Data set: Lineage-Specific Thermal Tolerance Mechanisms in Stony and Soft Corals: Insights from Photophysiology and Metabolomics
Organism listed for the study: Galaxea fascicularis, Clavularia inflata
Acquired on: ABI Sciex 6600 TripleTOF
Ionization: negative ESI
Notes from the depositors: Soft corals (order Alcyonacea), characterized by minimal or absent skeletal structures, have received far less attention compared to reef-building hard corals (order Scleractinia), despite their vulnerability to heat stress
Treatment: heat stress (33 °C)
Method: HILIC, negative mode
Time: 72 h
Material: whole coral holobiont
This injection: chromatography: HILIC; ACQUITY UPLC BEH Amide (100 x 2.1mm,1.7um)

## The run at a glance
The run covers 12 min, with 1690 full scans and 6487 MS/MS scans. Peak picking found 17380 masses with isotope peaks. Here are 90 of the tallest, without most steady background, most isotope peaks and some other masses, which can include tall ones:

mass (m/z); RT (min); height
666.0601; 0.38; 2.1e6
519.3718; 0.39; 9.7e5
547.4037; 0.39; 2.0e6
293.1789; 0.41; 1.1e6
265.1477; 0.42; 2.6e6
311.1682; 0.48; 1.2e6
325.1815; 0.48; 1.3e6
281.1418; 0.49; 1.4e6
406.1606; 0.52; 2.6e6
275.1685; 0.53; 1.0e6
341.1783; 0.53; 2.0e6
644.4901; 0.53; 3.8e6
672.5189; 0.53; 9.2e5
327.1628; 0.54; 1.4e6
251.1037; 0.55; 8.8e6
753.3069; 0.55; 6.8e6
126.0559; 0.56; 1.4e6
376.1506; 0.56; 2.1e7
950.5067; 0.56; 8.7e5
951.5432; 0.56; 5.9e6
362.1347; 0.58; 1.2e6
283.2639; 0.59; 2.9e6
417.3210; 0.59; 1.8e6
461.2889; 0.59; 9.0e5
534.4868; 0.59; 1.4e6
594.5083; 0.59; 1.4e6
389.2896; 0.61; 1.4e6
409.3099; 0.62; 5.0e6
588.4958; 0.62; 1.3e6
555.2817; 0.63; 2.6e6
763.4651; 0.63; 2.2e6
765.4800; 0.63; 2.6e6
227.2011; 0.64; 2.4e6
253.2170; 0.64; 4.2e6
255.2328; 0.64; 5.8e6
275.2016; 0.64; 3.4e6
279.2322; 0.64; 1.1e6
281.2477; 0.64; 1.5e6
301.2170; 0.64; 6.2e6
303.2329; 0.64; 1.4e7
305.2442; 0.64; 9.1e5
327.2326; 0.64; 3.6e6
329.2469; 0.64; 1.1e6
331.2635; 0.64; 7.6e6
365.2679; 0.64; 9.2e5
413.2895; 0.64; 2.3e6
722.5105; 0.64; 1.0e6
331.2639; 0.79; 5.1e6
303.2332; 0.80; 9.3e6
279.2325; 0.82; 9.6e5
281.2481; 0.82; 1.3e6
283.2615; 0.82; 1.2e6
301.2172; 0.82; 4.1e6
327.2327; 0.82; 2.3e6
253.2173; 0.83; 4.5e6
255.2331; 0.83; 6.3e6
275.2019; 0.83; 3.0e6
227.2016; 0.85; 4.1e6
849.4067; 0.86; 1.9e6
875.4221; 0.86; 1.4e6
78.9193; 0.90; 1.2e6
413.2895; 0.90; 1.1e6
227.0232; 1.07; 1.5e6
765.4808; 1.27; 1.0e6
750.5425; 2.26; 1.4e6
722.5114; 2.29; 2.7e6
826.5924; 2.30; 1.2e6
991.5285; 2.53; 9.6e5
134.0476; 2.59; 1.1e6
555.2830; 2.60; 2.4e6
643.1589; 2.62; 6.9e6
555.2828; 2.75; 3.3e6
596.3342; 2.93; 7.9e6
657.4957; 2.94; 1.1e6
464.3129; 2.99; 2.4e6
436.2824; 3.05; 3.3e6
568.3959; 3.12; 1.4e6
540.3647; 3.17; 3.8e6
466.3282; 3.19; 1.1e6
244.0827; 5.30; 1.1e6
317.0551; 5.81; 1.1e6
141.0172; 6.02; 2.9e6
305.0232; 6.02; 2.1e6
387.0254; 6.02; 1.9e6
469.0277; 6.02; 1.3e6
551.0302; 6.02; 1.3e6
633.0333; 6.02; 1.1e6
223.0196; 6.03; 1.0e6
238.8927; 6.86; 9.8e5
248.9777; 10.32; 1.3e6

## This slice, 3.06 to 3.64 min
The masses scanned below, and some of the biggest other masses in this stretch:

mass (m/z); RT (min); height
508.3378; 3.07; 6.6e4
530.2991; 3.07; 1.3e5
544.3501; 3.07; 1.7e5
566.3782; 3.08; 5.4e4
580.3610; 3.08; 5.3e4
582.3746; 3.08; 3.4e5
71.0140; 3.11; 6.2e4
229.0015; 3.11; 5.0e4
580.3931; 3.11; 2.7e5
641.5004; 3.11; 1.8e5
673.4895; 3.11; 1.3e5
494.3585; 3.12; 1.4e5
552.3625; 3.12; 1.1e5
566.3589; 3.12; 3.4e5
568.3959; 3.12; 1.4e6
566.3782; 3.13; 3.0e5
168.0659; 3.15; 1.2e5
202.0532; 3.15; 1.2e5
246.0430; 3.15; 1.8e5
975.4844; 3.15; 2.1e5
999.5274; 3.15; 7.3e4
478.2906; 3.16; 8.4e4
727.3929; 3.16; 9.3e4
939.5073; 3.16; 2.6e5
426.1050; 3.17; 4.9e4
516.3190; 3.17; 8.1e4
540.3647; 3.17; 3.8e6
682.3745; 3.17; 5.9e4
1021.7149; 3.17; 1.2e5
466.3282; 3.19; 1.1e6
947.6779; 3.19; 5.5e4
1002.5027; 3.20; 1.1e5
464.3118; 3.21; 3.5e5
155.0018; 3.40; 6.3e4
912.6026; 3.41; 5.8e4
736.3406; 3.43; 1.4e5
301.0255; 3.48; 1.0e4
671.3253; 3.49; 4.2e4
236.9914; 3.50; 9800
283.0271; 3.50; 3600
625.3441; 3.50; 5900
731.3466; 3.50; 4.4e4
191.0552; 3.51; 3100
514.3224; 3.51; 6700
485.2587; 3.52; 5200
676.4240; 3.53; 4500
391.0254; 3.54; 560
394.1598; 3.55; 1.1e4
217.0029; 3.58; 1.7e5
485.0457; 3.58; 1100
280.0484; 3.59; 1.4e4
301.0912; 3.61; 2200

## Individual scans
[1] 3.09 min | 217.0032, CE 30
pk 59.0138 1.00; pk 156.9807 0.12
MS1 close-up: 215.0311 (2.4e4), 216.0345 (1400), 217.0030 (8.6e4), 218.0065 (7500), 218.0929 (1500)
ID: Small ions: 59.0138 C2H3O2-. Ranked ion formulas (unconfirmed): C5H5N4O4S-, score 0.56; C4H11O6P2-, score 0.42. Top candidate: [M-H]- of C5H6N4O4S. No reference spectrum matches.

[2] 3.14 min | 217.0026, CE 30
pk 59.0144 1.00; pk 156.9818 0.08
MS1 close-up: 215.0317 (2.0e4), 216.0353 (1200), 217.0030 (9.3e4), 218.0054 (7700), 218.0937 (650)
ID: Small ions: 59.0144 C2H3O2-. Ranked ion formulas (unconfirmed): C5H5N4O4S-, score 0.56; C4H11O6P2-, score 0.42. Top candidate: [M-H]- of C5H6N4O4S. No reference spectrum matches.

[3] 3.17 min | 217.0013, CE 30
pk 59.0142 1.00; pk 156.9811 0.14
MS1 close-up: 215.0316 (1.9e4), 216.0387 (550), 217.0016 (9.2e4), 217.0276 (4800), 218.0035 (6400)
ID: Precursor loses C2H4O2 to 156.9811. Small ions: 59.0142 C2H3O2-. Ranked ion formulas (unconfirmed): C6H6N2O5P-, score 0.29; C4H11O6P2-, score 0.14. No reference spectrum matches.

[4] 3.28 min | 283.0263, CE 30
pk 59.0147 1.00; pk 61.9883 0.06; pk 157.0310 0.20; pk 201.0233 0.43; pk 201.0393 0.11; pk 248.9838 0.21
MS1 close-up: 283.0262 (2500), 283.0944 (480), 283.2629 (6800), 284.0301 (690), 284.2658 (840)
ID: Small ions: 59.0147 C2H3O2-. Ranked ion formulas (unconfirmed): C12H11O6S-, score 0.24. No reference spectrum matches. The spectrum may be mixed.

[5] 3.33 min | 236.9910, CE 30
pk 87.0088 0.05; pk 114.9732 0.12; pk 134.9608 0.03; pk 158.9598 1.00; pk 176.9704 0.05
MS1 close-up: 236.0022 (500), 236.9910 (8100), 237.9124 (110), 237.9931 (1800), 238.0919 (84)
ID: Reads as inorganic or metal-containing ion.

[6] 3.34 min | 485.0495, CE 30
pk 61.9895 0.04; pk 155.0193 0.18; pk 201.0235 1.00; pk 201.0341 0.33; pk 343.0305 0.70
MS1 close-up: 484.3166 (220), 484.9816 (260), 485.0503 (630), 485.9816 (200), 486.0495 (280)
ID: Ranked ion formulas (unconfirmed): C20H19Cl2N2O8-, score 0.08. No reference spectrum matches.

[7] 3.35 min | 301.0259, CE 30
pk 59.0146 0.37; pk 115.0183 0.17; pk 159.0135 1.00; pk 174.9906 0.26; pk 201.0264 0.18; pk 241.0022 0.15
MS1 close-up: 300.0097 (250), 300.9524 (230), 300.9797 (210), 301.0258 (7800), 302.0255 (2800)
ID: Small ions: 59.0146 C2H3O2-. Ranked ion formulas (unconfirmed): C8H13O10S-, score 0.20. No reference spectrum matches.

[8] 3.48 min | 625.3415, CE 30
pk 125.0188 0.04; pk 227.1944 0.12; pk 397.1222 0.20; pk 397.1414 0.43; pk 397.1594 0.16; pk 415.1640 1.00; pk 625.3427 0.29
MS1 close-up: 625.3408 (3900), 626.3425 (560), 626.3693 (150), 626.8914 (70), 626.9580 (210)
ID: Best ion formula, uncertain: C29H53O14-. A better scan would help confirm this. Some main peaks are unassigned, so the spectrum may be mixed.

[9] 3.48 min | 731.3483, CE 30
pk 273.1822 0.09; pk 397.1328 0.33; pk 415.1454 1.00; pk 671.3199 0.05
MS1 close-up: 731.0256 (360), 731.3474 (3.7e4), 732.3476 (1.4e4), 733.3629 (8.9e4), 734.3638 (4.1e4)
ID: Best ion formula, uncertain: C35H55O16-.
Peaks:
  415.1454: C15H27O13-
  671.3199: C33H51O14-

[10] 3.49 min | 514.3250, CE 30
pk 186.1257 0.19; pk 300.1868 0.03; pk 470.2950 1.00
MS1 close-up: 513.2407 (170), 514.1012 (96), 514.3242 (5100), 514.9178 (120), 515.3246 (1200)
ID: Ranked ion formulas (unconfirmed): C29H44N3O5-, score 0.09. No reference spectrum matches.

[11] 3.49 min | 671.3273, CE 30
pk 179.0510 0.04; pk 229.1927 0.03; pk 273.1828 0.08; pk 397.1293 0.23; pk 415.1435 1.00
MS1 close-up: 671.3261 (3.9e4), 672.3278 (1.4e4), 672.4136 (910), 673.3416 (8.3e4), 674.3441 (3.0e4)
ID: Best ion formula, uncertain: C33H51O14-.
Peaks:
  179.0510: C13H7O-
  273.1828: C18H25O2-
  415.1435: C15H27O13-

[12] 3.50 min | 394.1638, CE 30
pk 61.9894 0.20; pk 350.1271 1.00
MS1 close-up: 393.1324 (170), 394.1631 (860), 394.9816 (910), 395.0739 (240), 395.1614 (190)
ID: Composition C18H24N3O7-; not identified further. A better scan would help confirm this.
Peaks:
  350.1271: C17H20NO7-

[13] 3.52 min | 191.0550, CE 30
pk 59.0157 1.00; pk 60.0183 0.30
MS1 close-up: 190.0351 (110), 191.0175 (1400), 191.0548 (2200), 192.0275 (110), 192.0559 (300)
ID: Composition C7H11O6-; not identified further. A better scan would help confirm this. Some main peaks are unassigned, so the spectrum may be mixed.

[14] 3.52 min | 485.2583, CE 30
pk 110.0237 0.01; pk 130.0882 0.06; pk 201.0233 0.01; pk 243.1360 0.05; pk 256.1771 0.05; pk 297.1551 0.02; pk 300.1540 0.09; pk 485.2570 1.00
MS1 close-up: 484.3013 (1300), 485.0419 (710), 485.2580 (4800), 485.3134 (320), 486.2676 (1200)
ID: Best ion formula, uncertain: C22H37N4O8-.
Peaks:
  110.0237: C5H4NO2-
  130.0882: C6H12NO2-
  300.1540: C13H22N3O5-
  485.2570: C22H37N4O8- (precursor)

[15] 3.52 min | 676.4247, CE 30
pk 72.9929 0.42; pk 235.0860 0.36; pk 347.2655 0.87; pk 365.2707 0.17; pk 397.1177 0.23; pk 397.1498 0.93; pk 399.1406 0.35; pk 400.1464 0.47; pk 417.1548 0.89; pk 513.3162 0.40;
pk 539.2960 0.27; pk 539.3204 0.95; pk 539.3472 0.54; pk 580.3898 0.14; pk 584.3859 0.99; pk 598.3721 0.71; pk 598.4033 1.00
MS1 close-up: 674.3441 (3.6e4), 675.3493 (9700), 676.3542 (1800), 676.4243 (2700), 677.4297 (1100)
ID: Small ions: 72.9929 C2HO3-. Ranked ion formulas (unconfirmed): C34H63NO10P-, score 0.11. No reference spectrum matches.

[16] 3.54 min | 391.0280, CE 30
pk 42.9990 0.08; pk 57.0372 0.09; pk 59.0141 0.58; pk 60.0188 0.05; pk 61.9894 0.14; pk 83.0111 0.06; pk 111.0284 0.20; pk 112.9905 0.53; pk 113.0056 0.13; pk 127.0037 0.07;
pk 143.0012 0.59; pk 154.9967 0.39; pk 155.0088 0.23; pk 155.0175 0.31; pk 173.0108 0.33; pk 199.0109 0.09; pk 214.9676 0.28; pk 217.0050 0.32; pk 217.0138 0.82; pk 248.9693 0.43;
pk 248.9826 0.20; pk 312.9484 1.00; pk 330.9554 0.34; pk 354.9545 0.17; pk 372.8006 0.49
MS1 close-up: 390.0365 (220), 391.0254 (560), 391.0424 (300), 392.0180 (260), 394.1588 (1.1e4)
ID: Small ions: 59.0141 C2H3O2-. Ranked ion formulas (unconfirmed): C13H15N2O8S2-, score 0.18. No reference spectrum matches.

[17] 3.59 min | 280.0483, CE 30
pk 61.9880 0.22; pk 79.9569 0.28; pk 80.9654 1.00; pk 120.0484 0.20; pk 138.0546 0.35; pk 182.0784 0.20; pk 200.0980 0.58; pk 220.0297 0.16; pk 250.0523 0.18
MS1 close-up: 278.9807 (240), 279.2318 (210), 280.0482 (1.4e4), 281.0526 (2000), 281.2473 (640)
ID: Best ion formula, uncertain: C9H14NO7S-.
Peaks:
  80.9654: HO3S-
  120.0484: C4H10NOS-
  138.0546: C7H8NO2-
  220.0297: C7H10NO5S-

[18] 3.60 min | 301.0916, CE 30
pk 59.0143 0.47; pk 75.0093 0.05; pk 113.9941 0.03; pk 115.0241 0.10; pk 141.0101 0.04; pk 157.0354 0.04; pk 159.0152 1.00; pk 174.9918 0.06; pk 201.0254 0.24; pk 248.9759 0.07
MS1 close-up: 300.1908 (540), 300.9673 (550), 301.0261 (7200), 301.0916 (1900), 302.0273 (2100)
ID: Best ion formula, uncertain: C13H17O8-. A better scan would help confirm this. The spectrum may be mixed.
Peaks:
  59.0143: C2H3O2-
  75.0093: C2H3O3-

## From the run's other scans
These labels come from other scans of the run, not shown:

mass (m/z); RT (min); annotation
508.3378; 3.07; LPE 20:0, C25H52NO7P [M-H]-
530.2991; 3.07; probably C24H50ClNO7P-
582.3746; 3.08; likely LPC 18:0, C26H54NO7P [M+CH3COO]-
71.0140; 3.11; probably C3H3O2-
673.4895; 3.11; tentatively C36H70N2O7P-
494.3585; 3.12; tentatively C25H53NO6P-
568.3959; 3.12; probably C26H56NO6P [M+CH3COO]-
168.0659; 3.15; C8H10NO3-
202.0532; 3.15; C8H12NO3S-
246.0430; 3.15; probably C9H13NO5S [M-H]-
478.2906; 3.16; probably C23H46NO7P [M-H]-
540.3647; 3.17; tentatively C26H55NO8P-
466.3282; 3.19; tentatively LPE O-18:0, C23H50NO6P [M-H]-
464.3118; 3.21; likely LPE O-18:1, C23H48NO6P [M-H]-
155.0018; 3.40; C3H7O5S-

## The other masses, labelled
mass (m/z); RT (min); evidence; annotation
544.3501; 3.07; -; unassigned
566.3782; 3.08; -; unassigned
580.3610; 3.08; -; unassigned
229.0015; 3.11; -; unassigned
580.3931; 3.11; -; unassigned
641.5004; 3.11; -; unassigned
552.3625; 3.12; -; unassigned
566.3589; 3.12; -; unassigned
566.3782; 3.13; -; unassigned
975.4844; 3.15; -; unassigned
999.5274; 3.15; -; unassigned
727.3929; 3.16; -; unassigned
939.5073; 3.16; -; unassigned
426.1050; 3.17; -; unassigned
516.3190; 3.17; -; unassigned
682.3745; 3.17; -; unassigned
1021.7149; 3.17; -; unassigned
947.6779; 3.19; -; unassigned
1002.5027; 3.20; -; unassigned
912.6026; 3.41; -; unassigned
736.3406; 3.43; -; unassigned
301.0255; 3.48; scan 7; unassigned
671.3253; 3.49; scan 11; tentatively C33H51O14-
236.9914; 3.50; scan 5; probably an inorganic or metal-containing ion
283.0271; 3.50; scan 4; unassigned
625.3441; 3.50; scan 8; tentatively C29H53O14- (the spectrum may be mixed)
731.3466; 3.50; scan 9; tentatively C35H55O16-
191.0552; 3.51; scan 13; probably C7H11O6- (the spectrum may be mixed)
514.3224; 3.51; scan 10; unassigned
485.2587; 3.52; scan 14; tentatively C22H37N4O8-
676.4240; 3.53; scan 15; unassigned
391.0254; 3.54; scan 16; unassigned
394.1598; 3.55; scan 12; probably C18H24N3O7-
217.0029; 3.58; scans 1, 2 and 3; unassigned
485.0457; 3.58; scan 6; unassigned
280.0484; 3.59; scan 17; tentatively C9H14NO7S-
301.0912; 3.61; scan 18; tentatively C13H17O8- (the spectrum may be mixed)